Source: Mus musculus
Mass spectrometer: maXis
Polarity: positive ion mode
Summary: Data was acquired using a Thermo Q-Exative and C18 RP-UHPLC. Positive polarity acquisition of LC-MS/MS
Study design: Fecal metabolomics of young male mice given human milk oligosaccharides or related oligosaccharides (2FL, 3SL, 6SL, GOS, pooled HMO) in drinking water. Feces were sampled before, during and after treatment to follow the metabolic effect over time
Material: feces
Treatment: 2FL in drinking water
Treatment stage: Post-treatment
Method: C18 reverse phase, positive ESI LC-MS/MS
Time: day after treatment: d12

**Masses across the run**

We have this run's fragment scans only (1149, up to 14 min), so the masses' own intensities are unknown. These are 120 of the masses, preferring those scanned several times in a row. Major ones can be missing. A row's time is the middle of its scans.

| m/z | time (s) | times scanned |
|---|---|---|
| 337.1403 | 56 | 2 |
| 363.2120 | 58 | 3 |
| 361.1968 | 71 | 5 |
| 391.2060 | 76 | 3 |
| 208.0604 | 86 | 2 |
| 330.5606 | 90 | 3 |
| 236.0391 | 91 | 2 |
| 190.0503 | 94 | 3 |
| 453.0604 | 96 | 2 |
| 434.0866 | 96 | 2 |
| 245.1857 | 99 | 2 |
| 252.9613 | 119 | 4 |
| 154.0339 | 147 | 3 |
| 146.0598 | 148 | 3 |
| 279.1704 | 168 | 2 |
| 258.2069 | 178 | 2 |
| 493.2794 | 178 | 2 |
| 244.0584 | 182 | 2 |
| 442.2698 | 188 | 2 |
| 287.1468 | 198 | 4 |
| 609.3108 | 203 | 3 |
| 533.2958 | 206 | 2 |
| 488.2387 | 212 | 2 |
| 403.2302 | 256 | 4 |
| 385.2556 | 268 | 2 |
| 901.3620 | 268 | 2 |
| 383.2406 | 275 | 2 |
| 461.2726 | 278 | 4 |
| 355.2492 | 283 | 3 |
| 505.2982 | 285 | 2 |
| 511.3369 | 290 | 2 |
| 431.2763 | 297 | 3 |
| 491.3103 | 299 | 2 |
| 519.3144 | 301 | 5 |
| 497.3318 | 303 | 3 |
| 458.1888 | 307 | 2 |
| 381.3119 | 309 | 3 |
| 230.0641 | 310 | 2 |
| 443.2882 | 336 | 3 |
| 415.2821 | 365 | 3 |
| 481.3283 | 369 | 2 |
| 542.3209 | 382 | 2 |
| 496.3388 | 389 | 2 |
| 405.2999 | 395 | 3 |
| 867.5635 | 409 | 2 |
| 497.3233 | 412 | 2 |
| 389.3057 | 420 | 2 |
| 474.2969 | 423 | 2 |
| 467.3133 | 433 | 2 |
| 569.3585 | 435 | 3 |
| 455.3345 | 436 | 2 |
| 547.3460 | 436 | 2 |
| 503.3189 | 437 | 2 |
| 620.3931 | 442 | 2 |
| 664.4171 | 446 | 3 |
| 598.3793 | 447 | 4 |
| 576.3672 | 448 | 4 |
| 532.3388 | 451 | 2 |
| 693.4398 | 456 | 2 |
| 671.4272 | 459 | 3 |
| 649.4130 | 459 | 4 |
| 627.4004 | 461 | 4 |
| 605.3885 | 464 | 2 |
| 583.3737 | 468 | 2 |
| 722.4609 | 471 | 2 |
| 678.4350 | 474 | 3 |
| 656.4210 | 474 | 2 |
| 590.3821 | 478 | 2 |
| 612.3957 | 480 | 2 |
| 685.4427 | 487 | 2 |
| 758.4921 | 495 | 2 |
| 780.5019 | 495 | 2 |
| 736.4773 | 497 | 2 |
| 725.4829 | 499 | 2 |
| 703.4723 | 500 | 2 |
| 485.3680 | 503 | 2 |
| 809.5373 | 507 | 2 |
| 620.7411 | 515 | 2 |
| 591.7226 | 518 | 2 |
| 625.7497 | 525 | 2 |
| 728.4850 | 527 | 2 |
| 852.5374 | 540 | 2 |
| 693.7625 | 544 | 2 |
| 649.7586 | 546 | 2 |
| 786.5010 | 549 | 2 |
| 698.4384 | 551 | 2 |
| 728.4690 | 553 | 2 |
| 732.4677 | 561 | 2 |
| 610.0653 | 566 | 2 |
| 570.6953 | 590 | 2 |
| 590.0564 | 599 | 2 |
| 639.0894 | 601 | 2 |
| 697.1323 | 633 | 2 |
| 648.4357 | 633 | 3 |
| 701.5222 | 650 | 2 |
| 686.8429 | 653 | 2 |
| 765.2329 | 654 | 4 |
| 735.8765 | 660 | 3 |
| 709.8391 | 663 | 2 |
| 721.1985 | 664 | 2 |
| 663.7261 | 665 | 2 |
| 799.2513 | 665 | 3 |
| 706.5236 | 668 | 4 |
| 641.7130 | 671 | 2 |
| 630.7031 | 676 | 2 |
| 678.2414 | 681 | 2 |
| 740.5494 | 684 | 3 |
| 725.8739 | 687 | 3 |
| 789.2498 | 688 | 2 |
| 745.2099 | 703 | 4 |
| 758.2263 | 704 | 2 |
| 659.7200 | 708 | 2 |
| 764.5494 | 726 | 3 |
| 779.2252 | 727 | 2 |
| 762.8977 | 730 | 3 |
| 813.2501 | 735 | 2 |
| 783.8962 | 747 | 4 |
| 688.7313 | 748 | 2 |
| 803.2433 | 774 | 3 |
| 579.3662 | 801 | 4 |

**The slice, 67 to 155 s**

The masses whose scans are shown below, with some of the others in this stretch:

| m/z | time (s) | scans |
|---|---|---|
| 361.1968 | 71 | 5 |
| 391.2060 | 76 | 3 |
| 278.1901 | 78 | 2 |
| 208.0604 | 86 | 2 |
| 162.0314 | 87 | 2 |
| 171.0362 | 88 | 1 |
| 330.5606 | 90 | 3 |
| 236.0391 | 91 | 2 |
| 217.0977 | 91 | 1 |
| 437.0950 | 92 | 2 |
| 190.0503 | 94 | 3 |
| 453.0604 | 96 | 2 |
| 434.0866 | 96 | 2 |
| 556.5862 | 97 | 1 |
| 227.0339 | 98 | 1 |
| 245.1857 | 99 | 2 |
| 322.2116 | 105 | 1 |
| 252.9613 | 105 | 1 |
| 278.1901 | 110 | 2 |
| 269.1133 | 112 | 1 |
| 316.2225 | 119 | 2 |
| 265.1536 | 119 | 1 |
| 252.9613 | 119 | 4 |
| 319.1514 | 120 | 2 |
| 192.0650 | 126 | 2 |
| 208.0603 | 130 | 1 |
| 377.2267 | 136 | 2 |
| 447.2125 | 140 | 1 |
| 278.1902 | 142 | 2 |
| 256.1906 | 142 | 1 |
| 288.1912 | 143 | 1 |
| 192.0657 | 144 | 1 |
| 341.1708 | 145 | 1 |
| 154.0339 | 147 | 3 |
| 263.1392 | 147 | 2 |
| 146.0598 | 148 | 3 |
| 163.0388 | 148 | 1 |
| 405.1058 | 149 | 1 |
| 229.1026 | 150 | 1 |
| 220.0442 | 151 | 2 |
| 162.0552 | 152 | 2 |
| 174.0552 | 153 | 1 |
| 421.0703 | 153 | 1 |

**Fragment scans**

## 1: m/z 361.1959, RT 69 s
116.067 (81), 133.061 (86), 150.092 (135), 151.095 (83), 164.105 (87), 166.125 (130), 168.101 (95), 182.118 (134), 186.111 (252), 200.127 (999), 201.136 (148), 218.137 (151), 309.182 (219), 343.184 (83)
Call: Ion formula C16H29N2O7+; adduct and structure open.

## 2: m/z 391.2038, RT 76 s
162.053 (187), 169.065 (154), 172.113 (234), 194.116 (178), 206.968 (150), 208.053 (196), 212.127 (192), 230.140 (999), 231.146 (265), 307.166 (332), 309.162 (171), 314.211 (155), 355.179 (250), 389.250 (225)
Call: Small ions: 172.113 C12H14N+.

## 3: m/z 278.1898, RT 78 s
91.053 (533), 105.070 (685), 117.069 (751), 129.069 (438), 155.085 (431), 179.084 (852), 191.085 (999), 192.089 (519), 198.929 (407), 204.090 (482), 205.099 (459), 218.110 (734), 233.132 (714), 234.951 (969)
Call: Assigned ions: 233.132 C18H17+, 191.085 C15H11+, 117.069 C9H9+. Ion formula C20H24N+; adduct and structure open. Some main peaks are unassigned, so the spectrum may be mixed.

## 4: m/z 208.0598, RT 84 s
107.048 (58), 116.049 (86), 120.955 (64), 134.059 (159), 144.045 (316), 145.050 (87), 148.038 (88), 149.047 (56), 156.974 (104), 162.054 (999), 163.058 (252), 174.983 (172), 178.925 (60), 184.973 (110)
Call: Likely formula C10H9NO4 ([M+H]+, ion C10H10NO4+). A better scan would help confirm this.
Ranked candidates for C10H9NO4 [M+H]+:
- 2-(7-hydroxy-2-oxo-1,3-dihydroindol-3-yl)acetic acid, O=C(O)CC1C(=O)Nc2c(O)cccc21: 0.12
- 2-(6-hydroxy-2-oxo-1,3-dihydroindol-3-yl)acetic acid, O=C(O)CC1C(=O)Nc2cc(O)ccc21: 0.04
- 2-(5-hydroxy-2-oxo-1,3-dihydroindol-3-yl)acetic acid, O=C(O)CC1C(=O)Nc2ccc(O)cc21 (in silico): 0.03
- none of these: 0.81

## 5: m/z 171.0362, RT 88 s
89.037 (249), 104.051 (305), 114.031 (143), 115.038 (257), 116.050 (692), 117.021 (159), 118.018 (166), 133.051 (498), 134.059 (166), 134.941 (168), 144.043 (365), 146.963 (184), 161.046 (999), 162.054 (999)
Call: No annotation.

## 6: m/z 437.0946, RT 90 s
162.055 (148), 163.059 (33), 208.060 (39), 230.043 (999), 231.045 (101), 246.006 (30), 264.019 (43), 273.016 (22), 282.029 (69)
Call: Ion formula probably C20H18N2NaO8+.

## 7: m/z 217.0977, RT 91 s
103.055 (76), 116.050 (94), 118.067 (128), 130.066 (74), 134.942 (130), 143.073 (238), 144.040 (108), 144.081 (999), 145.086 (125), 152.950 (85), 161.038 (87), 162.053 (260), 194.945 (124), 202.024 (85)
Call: Assigned ions: 144.081 C10H10N+, 116.050 C8H6N+, 103.055 C8H7+. Likely formula C12H12N2O2 ([M+H]+, ion C12H13N2O2+).

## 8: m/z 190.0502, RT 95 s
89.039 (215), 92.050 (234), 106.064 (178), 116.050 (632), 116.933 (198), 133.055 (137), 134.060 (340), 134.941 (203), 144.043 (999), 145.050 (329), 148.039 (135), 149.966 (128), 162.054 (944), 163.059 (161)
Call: Ion formula C10H8NO3+; adduct and structure open. A better scan would help confirm this.

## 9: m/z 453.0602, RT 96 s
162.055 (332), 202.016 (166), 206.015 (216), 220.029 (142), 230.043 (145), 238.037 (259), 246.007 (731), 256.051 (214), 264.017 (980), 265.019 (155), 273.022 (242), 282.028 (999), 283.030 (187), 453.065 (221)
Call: Tentative formulas, best first: C18H17N2O10S+, score 0.33.

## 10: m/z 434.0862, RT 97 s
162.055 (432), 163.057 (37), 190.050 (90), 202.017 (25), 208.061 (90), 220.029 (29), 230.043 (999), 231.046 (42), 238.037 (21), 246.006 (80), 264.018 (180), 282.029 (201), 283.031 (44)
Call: Tentative formulas, best first: C15H20N3O10S+, score 0.37.

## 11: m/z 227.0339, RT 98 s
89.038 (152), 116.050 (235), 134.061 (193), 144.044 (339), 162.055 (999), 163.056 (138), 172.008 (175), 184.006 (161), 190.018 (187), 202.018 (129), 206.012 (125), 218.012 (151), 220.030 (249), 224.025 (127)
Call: Small ions: 89.038 C7H5+.

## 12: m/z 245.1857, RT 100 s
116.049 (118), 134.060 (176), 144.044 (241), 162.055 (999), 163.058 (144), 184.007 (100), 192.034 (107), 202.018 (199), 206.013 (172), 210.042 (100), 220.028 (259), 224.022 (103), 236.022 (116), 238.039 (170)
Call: Unknown.

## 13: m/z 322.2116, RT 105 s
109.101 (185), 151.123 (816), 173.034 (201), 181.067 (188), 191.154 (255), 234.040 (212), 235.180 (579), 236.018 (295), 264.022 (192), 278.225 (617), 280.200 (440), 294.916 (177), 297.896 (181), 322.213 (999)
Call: Neutral losses: C2H2O to 280.200. Small ions: 151.123 C9H15N2+, 109.101 C8H13+.

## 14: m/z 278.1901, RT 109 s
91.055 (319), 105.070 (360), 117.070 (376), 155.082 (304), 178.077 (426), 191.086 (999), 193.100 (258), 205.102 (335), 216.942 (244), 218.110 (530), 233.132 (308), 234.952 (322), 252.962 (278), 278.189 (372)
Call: Ion formula C20H24N+; adduct and structure open. Class: Dibenzocycloheptenes. A better scan would help confirm this.

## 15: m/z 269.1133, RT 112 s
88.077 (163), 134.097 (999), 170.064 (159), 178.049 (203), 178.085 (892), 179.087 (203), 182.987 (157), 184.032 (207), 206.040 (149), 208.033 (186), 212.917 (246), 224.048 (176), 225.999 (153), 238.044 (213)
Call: Peaks explained: 178.085 C10H12NO2+, 178.049 C9H8NO3+, 134.097 C9H12N+. Ion formula probably C12H17N2O5+. Some main peaks are unassigned, so the spectrum may be mixed.

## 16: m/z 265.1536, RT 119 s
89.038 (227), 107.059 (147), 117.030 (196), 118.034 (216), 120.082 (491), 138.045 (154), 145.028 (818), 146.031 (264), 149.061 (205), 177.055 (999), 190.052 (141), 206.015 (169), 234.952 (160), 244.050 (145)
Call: Small ions: 89.038 C7H5+.

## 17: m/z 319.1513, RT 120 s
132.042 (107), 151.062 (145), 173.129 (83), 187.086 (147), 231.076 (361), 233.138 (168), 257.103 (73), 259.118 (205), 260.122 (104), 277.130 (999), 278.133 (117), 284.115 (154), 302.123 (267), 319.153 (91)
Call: Neutral losses: NH3 to 302.123.

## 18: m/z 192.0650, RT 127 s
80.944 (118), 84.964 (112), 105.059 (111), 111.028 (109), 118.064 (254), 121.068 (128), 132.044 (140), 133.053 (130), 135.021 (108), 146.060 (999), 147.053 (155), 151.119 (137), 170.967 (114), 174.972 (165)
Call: Fragments: 146.060 C9H8NO+, 132.044 C8H6NO+. Ion formula C10H10NO3+; adduct and structure open.

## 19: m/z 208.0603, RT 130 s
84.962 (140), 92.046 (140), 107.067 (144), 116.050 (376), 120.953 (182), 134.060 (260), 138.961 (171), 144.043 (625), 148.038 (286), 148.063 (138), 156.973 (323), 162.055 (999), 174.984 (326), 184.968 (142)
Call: Peaks explained: 162.055 C9H8NO2+, 116.050 C8H6N+. Ion formula C10H10NO4+; adduct and structure open. Some main peaks are unassigned, so the spectrum may be mixed.

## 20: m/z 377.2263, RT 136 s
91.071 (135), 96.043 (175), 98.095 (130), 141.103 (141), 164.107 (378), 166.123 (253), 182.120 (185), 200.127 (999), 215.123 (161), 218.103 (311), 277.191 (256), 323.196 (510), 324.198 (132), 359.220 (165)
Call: Neutral losses: 3 H2O to 323.196. Small ions: 164.107 C10H14NO+, 141.103 C7H13N2O+.

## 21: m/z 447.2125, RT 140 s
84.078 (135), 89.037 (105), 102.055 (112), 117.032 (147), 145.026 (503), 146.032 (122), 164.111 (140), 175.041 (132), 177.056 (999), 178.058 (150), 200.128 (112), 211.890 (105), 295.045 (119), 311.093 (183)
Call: Small ions: 102.055 C4H8NO2+.

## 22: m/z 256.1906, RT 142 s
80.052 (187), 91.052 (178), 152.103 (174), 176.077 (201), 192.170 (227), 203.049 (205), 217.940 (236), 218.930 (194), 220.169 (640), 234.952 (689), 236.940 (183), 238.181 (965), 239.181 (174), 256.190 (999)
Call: Peaks explained: 238.181 C14H24NO2+, 220.169 C14H22NO+. Ion formula C14H26NO3+; adduct and structure open. Some main peaks are unassigned, so the spectrum may be mixed.

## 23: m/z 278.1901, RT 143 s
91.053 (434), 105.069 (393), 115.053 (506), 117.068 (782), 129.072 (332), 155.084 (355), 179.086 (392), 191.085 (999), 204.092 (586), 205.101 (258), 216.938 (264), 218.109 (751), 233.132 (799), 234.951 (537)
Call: Assigned product ions: 233.132 C18H17+, 191.085 C15H11+, 91.053 C7H7+. Ion formula C20H24N+; adduct and structure open.

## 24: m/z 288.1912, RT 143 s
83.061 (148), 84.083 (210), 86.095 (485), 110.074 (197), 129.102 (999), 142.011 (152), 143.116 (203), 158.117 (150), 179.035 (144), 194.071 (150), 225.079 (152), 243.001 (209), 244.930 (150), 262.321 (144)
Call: Small ions: 86.095 C5H12N+, 83.061 C4H7N2+. Often a marker: 86.095 (leucine or isoleucine immonium); isomers are possible.

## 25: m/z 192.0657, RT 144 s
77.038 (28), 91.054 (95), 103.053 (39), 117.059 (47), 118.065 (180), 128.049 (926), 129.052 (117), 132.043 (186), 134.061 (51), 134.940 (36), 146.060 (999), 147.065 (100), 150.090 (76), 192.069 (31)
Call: Fragments: 146.060 C9H8NO+, 132.043 C8H6NO+, 128.049 C9H6N+. Likely (2-oxo-2,3-dihydro-1H-indol-3-yl)acetic acid, O=C(O)CC1C(O)=Nc2ccccc21 (C10H9NO3, [M+H]+). Class: Indoles and derivatives.
Ranked candidates for C10H9NO3 [M+H]+:
- (2-oxo-2,3-dihydro-1H-indol-3-yl)acetic acid, O=C(O)CC1C(O)=Nc2ccccc21: 0.85
- none of these: 0.15

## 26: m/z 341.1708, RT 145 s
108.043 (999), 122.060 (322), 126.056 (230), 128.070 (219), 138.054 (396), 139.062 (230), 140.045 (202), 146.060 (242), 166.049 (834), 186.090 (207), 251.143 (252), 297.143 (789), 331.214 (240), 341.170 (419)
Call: Small ions: 140.045 C5H6N3O2+, 126.056 C6H8NO2+.

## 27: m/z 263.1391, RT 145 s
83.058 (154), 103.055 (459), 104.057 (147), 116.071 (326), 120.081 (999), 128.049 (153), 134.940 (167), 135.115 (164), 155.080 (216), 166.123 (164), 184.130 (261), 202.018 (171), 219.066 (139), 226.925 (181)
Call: Likely formula C14H18N2O3 ([M+H]+, ion C14H19N2O3+).

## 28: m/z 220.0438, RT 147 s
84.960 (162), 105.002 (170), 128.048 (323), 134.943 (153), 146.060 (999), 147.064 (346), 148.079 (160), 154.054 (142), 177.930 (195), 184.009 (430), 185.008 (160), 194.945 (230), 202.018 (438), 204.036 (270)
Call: Unknown.

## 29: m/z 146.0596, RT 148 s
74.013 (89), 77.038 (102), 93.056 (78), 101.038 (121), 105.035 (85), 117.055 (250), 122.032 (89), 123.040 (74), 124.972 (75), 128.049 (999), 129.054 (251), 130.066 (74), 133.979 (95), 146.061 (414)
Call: Ion formula C9H8NO+; adduct and structure open.

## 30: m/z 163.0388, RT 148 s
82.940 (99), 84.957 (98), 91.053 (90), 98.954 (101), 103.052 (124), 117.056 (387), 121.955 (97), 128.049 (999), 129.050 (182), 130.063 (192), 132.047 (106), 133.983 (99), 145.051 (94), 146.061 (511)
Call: Ion formula probably C9H7O3+. Some main peaks are unassigned, so the spectrum may be mixed.

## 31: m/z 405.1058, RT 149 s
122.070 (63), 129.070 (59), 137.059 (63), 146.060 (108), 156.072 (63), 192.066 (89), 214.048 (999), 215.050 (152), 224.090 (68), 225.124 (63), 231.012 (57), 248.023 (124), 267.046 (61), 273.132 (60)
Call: Appears at about the same time as scan 25, and together they fit one molecule, C10H9NO3, as [M+H]+ there and [2M+Na]+ here. Likely (2-oxo-2,3-dihydro-1H-indol-3-yl)acetic acid, O=C(O)CC1C(O)=Nc2ccccc21 (C10H9NO3, [2M+Na]+). This ion alone may not settle the call.

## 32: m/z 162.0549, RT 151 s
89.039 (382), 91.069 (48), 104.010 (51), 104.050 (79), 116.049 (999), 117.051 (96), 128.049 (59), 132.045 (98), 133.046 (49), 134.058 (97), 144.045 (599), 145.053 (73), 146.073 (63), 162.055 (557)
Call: Assigned ions: 144.045 C9H6NO+, 116.049 C8H6N+, 104.050 C7H6N+, 89.039 C7H5+. Likely formula C9H7NO2 ([M+H]+, ion C9H8NO2+).
Ranked candidates for C9H7NO2 [M+H]+:
- 2,8-Quinolinediol, O=c1ccc2cccc(O)c2[nH]1: 0.11
- quinoline-2,6-diol, Oc1ccc2nc(O)ccc2c1: 0.05
- Quinoline-4,8-diol, Oc1ccnc2c(O)cccc12: 0.03
- none of these: 0.81

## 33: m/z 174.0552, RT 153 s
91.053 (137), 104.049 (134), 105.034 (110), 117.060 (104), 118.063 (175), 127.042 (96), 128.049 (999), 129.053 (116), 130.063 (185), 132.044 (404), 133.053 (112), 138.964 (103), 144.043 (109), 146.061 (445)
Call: Neutral losses: CO to 146.061, C2H2O to 132.044, CH2O2 to 128.049. Small ions: 128.049 C9H6N+, 104.049 C7H6N+.

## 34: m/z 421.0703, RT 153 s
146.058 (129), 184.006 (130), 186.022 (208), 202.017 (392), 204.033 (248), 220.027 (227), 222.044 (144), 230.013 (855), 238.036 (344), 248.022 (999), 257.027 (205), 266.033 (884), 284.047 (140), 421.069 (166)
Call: Tentative formulas, best first: C18H17N2O8S+, score 0.31.

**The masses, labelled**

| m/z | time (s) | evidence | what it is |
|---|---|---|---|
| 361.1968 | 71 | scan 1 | C16H29N2O7+ |
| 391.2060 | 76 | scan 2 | unassigned |
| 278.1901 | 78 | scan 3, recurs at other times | probably C20H24N+ (the spectrum may be mixed) (perhaps background, or a peak's tail) |
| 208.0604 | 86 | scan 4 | probably C10H9NO4 [M+H]+ |
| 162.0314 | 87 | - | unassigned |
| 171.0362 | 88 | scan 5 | unassigned |
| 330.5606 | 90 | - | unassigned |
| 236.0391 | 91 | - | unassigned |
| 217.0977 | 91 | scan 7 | probably C12H12N2O2 [M+H]+ |
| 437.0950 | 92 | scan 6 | tentatively C20H18N2NaO8+ |
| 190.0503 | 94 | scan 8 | probably C10H8NO3+ |
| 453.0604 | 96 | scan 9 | unassigned |
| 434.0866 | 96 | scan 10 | unassigned |
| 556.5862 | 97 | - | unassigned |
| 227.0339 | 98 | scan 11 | unassigned |
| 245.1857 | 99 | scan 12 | unassigned |
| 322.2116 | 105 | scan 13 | unassigned |
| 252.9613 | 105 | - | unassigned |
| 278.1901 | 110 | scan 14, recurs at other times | probably C20H24N+ (perhaps background, or a peak's tail) |
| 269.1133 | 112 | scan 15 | tentatively C12H17N2O5+ (the spectrum may be mixed) |
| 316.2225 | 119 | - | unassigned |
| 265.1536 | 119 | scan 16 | unassigned |
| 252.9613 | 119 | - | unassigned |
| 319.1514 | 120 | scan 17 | unassigned |
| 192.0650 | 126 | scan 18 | probably C10H10NO3+ |
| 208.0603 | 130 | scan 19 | probably C10H10NO4+ (the spectrum may be mixed) |
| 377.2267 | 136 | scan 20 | unassigned |
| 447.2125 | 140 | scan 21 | unassigned |
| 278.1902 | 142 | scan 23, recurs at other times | probably C20H24N+ (perhaps background, or a peak's tail) |
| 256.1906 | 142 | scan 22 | probably C14H26NO3+ (the spectrum may be mixed) |
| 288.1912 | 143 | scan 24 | unassigned |
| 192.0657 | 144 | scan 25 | likely (2-oxo-2,3-dihydro-1H-indol-3-yl)acetic acid, C10H9NO3 [M+H]+ |
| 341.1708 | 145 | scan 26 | unassigned |
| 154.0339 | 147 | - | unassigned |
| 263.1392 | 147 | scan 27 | probably C14H18N2O3 [M+H]+ |
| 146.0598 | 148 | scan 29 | C9H8NO+ |
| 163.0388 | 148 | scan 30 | tentatively C9H7O3+ (the spectrum may be mixed) |
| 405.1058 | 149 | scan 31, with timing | probably [2M+Na]+ of the molecule that gives 192.0657 (likely (2-oxo-2,3-dihydro-1H-indol-3-yl)acetic acid) |
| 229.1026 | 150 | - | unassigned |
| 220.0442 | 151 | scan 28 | unassigned |
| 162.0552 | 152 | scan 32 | probably C9H7NO2 [M+H]+ |
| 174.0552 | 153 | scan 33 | unassigned |
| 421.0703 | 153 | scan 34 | unassigned |

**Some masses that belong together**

- At 144 s, 2 masses probably come from one molecule, likely (2-oxo-2,3-dihydro-1H-indol-3-yl)acetic acid (C10H9NO3): 192.0657 [M+H]+ and 405.1058 [2M+Na]+.